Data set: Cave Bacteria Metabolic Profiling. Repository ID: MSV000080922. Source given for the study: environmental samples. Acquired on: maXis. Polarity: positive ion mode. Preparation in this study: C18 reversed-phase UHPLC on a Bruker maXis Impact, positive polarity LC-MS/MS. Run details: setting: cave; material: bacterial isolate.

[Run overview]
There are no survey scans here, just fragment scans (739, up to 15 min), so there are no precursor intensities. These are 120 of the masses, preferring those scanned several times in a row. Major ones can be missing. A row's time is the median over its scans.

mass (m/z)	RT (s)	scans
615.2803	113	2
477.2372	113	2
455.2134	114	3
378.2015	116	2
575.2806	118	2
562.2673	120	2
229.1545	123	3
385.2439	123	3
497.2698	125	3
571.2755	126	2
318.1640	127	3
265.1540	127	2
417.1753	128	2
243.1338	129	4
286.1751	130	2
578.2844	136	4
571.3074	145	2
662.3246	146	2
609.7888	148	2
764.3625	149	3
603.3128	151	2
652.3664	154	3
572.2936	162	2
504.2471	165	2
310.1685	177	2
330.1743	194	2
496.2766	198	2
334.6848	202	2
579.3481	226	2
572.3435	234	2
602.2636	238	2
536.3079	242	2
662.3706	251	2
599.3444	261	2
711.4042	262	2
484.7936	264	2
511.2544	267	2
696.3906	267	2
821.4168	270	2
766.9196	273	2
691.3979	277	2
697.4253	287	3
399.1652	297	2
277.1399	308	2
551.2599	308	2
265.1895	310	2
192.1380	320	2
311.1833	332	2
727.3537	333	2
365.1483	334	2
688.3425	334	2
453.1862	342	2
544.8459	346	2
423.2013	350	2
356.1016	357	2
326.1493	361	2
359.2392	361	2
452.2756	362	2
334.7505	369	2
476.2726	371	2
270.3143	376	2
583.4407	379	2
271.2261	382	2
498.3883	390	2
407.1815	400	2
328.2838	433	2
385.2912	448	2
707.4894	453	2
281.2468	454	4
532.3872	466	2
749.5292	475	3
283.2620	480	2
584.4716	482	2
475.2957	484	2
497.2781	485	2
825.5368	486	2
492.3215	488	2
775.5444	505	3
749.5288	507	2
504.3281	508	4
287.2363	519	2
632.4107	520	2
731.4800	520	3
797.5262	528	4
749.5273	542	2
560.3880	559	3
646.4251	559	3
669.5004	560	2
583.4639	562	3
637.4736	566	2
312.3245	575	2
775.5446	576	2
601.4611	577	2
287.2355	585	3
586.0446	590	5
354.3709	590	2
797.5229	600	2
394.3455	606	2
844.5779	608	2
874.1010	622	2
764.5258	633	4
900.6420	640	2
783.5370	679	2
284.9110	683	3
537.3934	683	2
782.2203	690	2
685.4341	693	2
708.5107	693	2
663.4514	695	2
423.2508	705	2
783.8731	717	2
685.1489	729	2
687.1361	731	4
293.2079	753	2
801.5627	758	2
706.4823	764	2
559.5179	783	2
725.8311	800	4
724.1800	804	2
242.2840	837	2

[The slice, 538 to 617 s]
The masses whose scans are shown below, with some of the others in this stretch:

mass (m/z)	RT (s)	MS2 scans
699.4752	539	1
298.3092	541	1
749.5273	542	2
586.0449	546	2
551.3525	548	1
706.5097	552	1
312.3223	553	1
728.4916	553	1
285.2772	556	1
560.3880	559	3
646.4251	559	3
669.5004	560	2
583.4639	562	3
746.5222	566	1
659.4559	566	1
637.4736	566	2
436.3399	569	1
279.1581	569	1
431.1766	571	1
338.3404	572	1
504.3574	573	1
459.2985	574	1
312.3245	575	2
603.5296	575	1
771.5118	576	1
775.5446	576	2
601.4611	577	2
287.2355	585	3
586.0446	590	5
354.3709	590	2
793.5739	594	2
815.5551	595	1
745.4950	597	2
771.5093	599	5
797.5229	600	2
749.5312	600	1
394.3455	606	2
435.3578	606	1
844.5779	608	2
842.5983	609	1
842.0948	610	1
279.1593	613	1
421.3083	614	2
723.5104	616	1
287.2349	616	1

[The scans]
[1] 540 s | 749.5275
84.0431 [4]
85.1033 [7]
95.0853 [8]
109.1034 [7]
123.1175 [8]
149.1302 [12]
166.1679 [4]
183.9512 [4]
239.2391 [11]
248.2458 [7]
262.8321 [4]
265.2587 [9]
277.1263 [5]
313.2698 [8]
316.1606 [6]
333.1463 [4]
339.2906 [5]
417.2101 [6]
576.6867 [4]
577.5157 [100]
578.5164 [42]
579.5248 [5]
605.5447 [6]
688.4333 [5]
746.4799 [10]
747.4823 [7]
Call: Tentative composition C40H78O10P+.
Peak formulas, by exact mass: 339.2906 C21H39O3+ | 277.1263 C12H21O7+ | 239.2391 C16H31O+ | 123.1175 C9H15+ | 95.0853 C7H11+

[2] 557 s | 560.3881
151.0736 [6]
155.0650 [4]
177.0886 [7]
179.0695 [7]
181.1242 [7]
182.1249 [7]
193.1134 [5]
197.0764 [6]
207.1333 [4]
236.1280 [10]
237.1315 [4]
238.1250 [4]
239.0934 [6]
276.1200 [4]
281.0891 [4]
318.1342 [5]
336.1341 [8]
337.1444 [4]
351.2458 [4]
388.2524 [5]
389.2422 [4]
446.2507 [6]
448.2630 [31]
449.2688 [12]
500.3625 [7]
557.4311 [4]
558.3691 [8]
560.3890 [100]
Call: Tentative composition C31H55NNaO6+. This scan alone may not settle the call. (p = 0.63).
Peak formulas, by exact mass: 560.3890 C31H55NNaO6+ precursor | 448.2630 C23H39NNaO6+ | 446.2507 C23H37NNaO6+ | 318.1342 C15H21NNaO5+ | 239.0934 C12H15O5+ | 238.1250 C16H16NO+ | 207.1333 C11H20NaO2+ | 197.0764 C8H14NaO4+ | 181.1242 C11H17O2+ | 177.0886 C9H14NaO2+

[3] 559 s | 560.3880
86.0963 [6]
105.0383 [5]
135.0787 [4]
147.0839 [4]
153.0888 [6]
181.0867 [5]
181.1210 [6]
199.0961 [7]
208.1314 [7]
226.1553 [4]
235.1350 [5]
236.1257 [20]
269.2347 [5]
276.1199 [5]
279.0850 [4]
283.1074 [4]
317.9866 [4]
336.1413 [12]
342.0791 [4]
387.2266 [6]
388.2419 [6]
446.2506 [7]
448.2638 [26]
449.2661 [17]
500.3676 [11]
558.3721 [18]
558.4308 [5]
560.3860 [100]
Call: Tentative composition C31H55NNaO6+. This scan alone may not settle the call. (p = 0.67).
Peak formulas, by exact mass: 560.3860 C31H55NNaO6+ precursor | 500.3676 C29H51NNaO4+ (C2H4O2 lost) | 448.2638 C23H39NNaO6+ | 446.2506 C23H37NNaO6+ | 388.2419 C21H35NNaO4+ | 336.1413 C15H23NNaO6+ | 276.1199 C13H19NNaO4+ | 235.1350 C14H19O3+ | 226.1553 C14H21NNa+ | 181.0867 C10H13O3+ | 153.0888 C7H14NaO2+ | 86.0963 C5H12N+

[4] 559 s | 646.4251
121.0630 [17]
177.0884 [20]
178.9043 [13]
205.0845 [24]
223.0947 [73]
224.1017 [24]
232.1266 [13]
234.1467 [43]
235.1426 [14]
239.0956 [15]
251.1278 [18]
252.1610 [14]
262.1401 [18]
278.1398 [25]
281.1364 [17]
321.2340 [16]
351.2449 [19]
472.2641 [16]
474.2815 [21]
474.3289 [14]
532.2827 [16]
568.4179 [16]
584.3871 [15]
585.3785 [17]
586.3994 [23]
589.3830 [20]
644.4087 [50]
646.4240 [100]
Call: Tentative composition C35H61NNaO8+. This scan alone may not settle the call. (p = 0.73).
Peak formulas, by exact mass: 646.4240 C35H61NNaO8+ precursor | 585.3785 C33H54NaO7+ (C2H7NO lost) | 584.3871 C33H55NNaO6+ (C2H6O2 lost) | 532.2827 C27H43NNaO8+ | 474.2815 C25H41NNaO6+ | 472.2641 C25H39NNaO6+ | 262.1401 C13H21NNaO3+ | 252.1610 C14H22NO3+ | 177.0884 C9H14NaO2+

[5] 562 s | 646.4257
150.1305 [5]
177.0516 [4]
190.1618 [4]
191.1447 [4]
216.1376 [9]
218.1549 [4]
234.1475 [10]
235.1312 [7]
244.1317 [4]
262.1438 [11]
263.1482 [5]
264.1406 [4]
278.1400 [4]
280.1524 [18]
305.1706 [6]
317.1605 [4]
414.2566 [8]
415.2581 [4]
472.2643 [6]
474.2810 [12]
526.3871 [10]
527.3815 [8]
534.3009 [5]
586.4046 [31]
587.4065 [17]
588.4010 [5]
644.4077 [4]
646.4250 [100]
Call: Tentative composition C35H61NNaO8+. (p = 0.69).
Peak formulas, by exact mass: 646.4250 C35H61NNaO8+ precursor | 586.4046 C33H57NNaO6+ (C2H4O2 lost) | 534.3009 C27H45NNaO8+ | 474.2810 C25H41NNaO6+ | 472.2643 C25H39NNaO6+ | 305.1706 C16H26NaO4+ | 278.1400 C15H20NO4+ | 264.1406 C18H18NO+ | 218.1549 C14H20NO+ | 191.1447 C13H19O+ | 177.0516 C8H10NaO3+

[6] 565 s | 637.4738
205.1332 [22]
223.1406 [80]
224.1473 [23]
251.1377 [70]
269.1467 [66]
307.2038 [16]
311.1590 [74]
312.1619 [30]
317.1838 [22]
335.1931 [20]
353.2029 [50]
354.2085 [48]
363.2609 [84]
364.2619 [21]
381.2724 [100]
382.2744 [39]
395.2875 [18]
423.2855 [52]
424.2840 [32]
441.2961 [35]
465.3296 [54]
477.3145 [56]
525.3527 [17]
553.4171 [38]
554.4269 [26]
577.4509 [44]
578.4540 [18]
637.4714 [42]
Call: Tentative composition C36H65N2O7+. Another ion of the same compound would help confirm this. (p = 0.60).
Peak formulas, by exact mass: 577.4509 C35H61O6+ (CH4N2O lost) | 553.4171 C31H57N2O6+ (C5H8O lost) | 525.3527 C28H49N2O7+ | 465.3296 C26H45N2O5+ | 441.2961 C23H41N2O6+ | 423.2855 C23H39N2O5+ | 311.1590 C15H23N2O5+ | 251.1377 C13H19N2O3+ | 224.1473 C9H22NO5+ | 205.1332 C12H17N2O+

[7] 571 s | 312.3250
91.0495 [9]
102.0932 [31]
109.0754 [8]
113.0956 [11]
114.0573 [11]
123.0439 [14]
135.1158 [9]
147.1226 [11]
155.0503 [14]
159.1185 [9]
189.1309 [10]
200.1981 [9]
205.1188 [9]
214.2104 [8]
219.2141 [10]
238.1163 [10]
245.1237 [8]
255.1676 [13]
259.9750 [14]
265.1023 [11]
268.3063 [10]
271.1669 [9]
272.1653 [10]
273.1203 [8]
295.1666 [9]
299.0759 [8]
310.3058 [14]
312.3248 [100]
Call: Tentative composition C20H42NO+. This scan alone may not settle the call.

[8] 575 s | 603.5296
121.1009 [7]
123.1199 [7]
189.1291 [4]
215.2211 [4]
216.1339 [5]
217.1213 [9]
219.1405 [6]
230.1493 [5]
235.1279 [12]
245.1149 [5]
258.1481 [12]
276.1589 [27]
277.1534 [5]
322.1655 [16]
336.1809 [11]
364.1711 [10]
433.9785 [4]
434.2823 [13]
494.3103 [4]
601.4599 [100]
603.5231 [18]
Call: Tentative composition C39H71O4+. This scan alone may not settle the call. Some main peaks are unassigned, so the spectrum may be mixed.

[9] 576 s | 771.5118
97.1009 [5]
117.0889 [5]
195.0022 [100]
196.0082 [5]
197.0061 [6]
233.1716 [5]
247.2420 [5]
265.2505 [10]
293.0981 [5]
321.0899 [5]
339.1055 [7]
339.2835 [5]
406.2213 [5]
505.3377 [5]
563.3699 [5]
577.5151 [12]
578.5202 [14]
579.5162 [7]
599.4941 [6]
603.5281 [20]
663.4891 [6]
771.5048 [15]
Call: Ion C40H77NaO10P+, likely [M+Na]+ of C40H77O10P; structure open. (p = 0.88).
Peak formulas, by exact mass: 195.0022 C3H9NaO6P+ | 97.1009 C7H13+

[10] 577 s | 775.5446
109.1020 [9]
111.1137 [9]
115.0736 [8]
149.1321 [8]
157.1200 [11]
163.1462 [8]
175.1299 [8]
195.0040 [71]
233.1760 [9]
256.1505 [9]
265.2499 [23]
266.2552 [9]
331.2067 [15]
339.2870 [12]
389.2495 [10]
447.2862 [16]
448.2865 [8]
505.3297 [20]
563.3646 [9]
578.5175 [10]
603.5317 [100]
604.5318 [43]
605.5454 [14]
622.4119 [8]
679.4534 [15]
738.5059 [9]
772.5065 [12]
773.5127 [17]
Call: Ion C42H80O10P+, likely [M+H]+ of C42H79O10P; structure open. (p = 0.73).
Peak formulas, by exact mass: 679.4534 C35H68O10P+ (C7H12 lost) | 563.3646 C29H56O8P+ | 505.3297 C26H50O7P+ | 447.2862 C23H44O6P+ | 339.2870 C21H39O3+ | 265.2499 C18H33O+ | 233.1760 C12H25O4+ | 195.0040 C5H8O6P+ | 149.1321 C11H17+ | 115.0736 C6H11O2+ | 109.1020 C8H13+

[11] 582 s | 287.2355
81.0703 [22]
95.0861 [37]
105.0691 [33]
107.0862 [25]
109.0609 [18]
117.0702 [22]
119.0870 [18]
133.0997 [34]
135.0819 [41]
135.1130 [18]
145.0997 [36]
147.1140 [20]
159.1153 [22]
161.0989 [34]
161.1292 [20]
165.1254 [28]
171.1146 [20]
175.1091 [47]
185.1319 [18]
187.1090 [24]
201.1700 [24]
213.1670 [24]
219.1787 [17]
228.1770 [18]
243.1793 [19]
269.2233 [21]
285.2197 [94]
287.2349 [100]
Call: Composition C20H31O+; not identified further.

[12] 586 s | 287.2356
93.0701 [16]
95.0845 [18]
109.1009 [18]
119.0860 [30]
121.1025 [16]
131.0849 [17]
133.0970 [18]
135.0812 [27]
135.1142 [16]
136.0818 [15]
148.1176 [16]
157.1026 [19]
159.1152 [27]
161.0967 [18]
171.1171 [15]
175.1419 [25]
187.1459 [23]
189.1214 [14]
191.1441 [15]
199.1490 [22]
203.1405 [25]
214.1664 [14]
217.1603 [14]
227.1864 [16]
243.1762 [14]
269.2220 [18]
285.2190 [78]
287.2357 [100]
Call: Tentative composition C20H31O+. (p = 0.84).
Peak formulas, by exact mass: 287.2357 C20H31O+ precursor | 243.1762 C17H23O+ (C3H8 lost) | 217.1603 C15H21O+ (C5H10 lost) | 199.1490 C15H19+ (C5H12O lost) | 191.1441 C13H19O+ (C7H12 lost) | 171.1171 C13H15+ | 161.0967 C11H13O+ | 159.1152 C12H15+ | 157.1026 C12H13+ | 135.0812 C9H11O+ | 131.0849 C10H11+ | 121.1025 C9H13+ | 119.0860 C9H11+ | 109.1009 C8H13+ | 95.0845 C7H11+ | 93.0701 C7H9+

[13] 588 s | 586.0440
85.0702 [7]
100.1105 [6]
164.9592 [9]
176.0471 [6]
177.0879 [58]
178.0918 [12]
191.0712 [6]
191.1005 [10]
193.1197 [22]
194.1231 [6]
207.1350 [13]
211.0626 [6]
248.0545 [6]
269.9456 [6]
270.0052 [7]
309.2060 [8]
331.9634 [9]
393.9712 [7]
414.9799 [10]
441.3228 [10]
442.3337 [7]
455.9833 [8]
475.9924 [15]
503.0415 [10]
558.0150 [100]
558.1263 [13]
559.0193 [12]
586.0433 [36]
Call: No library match. Tentative formulas, best first: C15H23N3NaO16P2+ 0.22. Neutral losses: C2H4 to 558.0150. Small ions: 100.1105 C6H14N+.

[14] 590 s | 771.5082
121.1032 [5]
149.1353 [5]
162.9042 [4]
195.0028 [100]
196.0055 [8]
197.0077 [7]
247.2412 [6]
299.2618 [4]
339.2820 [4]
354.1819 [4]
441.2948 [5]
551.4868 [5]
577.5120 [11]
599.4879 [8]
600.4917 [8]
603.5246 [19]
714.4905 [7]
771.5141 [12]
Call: Tentative composition C40H77NaO10P+. (p = 0.53).
Peak formulas, by exact mass: 771.5141 C40H77NaO10P+ precursor | 441.2948 C21H46O7P+ | 299.2618 C18H35O3+ | 195.0028 C3H9NaO6P+ | 121.1032 C9H13+

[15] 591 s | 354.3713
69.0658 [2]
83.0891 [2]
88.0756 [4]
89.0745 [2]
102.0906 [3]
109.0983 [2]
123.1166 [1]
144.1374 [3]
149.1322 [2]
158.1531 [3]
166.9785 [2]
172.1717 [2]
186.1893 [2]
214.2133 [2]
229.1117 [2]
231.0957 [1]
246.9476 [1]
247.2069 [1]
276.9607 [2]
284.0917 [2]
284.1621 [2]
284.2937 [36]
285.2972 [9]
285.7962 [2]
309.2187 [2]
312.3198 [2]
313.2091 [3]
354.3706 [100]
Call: Ion C23H48NO+, likely [M+H]+ of C23H47NO; structure open. (p = 0.86).
Possible structures for C23H47NO [M+H]+ (probability): 14% amylamine-C18:0, CCCCCCCCCCCCCCCCCC(=O)NCCCCC | 9% N-(3-methylbutyl)octadecanamide, CCCCCCCCCCCCCCCCCC(=O)NCCC(C)C | 77% other
Peak formulas, by exact mass: 354.3706 C23H48NO+ precursor | 284.2937 C18H38NO+ (C5H10 lost) | 172.1717 C10H22NO+ | 158.1531 C9H20NO+ | 149.1322 C11H17+ | 144.1374 C8H18NO+ | 123.1166 C9H15+ | 102.0906 C5H12NO+ | 88.0756 C4H10NO+

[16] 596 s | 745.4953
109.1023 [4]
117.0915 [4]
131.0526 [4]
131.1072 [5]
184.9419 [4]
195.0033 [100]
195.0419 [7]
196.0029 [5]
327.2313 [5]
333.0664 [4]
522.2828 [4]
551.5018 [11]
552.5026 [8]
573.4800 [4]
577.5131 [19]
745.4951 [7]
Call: Tentative composition C38H75NaO10P+.
Peak formulas, by exact mass: 745.4951 C38H75NaO10P+ precursor | 131.1072 C7H15O2+ | 117.0915 C6H13O2+ | 109.1023 C8H13+

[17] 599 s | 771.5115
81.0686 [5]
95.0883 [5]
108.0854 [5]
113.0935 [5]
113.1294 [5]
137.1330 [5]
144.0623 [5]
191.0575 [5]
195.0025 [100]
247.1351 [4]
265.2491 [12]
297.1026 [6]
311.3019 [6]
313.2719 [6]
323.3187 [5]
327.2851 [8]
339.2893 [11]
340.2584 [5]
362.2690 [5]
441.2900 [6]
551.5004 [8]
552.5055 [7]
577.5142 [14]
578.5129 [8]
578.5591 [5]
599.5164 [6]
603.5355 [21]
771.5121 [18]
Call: Tentative composition C40H77NaO10P+. (p = 0.67).
Peak formulas, by exact mass: 771.5121 C40H77NaO10P+ precursor | 441.2900 C24H41O7+ | 313.2719 C19H37O3+ | 265.2491 C16H34NaO+ | 247.1351 C15H19O3+ | 195.0025 C3H9NaO6P+ | 137.1330 C10H17+

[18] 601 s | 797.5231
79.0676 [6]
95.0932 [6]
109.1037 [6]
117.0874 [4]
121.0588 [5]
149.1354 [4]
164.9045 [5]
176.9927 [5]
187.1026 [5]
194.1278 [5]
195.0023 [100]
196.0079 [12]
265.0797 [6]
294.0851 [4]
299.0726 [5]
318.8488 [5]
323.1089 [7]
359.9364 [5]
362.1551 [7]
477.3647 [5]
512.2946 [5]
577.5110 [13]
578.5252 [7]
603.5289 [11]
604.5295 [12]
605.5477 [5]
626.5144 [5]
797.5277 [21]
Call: Tentative composition C42H79NaO10P+.
Peak formulas, by exact mass: 797.5277 C42H79NaO10P+ precursor | 195.0023 C3H9NaO6P+ | 176.9927 C3H7NaO5P+

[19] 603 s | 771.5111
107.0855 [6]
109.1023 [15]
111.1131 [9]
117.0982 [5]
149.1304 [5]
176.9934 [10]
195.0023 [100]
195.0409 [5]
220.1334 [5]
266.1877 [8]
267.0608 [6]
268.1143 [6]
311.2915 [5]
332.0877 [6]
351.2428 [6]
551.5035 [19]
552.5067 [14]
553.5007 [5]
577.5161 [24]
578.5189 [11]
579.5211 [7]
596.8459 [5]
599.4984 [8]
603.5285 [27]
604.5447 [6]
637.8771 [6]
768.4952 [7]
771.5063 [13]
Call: Tentative composition C40H77NaO10P+.
Peak formulas, by exact mass: 771.5063 C40H77NaO10P+ precursor | 311.2915 C20H39O2+ | 195.0023 C3H9NaO6P+ | 109.1023 C8H13+ | 107.0855 C8H11+

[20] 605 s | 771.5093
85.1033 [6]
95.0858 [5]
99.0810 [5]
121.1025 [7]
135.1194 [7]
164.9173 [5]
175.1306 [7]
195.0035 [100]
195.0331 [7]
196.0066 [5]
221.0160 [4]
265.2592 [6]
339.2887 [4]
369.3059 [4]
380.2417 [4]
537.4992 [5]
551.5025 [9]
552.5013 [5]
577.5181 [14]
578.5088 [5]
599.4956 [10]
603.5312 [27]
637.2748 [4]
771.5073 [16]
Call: Tentative composition C40H77NaO10P+.
Peak formulas, by exact mass: 771.5073 C40H77NaO10P+ precursor | 121.1025 C9H13+ | 99.0810 C6H11O+ | 95.0858 C7H11+

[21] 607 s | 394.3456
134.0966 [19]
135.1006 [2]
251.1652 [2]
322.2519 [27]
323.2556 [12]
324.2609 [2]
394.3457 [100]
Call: [M+H]+ of C28H43N; best candidate, uncertain: DODPA, CC(C)(C)CC(C)(C)c1ccc(Nc2ccc(C(C)(C)CC(C)(C)C)cc2)cc1. (p = 0.69).
Possible structures for C28H43N [M+H]+ (probability): 69% DODPA, CC(C)(C)CC(C)(C)c1ccc(Nc2ccc(C(C)(C)CC(C)(C)C)cc2)cc1 | 12% CCCCCC(C)(C)c1ccc(Nc2ccc(C(C)(C)CCCCC)cc2)cc1 | 4% CCC(C)(C)C(C)(C)c1ccc(Nc2ccc(C(C)(C)C(C)(C)CC)cc2)cc1 | 15% other
Peak formulas, by exact mass: 394.3457 C28H44N+ precursor | 322.2519 C23H32N+ (C5H12 lost) | 134.0966 C9H12N+

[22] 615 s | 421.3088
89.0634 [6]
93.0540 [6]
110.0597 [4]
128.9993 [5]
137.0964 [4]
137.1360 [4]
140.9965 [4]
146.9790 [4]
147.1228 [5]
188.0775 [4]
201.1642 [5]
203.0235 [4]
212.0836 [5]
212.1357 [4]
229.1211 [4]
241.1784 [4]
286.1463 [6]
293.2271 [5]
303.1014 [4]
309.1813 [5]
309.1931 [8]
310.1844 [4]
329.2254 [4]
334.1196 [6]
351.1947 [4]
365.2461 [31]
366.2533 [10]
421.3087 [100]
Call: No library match. Formula: undetermined. Neutral losses: C4H8 to 365.2461. Small ions: 93.0540 C3H9O3+.

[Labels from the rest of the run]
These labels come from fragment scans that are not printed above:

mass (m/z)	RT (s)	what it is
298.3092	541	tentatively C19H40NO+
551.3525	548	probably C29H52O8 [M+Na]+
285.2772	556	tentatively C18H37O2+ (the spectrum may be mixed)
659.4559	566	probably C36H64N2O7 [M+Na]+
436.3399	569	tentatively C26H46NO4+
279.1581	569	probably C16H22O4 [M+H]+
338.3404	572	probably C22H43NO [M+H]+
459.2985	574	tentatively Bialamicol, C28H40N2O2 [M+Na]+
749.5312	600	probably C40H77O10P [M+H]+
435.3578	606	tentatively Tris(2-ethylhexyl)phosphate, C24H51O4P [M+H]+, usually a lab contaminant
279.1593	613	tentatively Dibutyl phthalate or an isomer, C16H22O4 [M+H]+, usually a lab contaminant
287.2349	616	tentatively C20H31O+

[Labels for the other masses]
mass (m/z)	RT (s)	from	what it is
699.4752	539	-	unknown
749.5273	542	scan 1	tentatively C40H78O10P+
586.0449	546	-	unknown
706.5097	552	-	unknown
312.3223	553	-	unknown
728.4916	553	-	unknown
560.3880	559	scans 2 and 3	tentatively C31H55NNaO6+
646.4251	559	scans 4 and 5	tentatively C35H61NNaO8+
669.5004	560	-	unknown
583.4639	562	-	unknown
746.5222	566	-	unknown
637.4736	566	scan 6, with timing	probably [M+H]+ of the molecule that gives 659.4559 (C36H64N2O7)
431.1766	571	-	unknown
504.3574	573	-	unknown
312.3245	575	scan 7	tentatively C20H42NO+
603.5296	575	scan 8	tentatively C39H71O4+ (the spectrum may be mixed)
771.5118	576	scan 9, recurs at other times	probably C40H77O10P [M+Na]+ (perhaps background, or a peak's tail)
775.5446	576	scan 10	probably C42H79O10P [M+H]+
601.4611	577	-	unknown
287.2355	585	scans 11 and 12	probably C20H31O+
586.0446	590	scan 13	unknown
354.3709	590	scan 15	probably C23H47NO [M+H]+
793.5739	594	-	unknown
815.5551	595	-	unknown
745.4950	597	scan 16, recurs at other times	tentatively C38H75NaO10P+ (perhaps background, or a peak's tail)
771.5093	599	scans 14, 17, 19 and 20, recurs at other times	tentatively C40H77NaO10P+ (perhaps background, or a peak's tail)
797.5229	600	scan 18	tentatively C42H79NaO10P+
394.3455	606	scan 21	tentatively DODPA, C28H43N [M+H]+, usually a lab contaminant
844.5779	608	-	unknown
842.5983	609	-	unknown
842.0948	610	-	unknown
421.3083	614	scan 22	unknown
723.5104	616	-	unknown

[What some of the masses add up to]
- At 566 s, 2 masses probably come from one molecule, C36H64N2O7: 659.4559 [M+Na]+ and 637.4736 [M+H]+.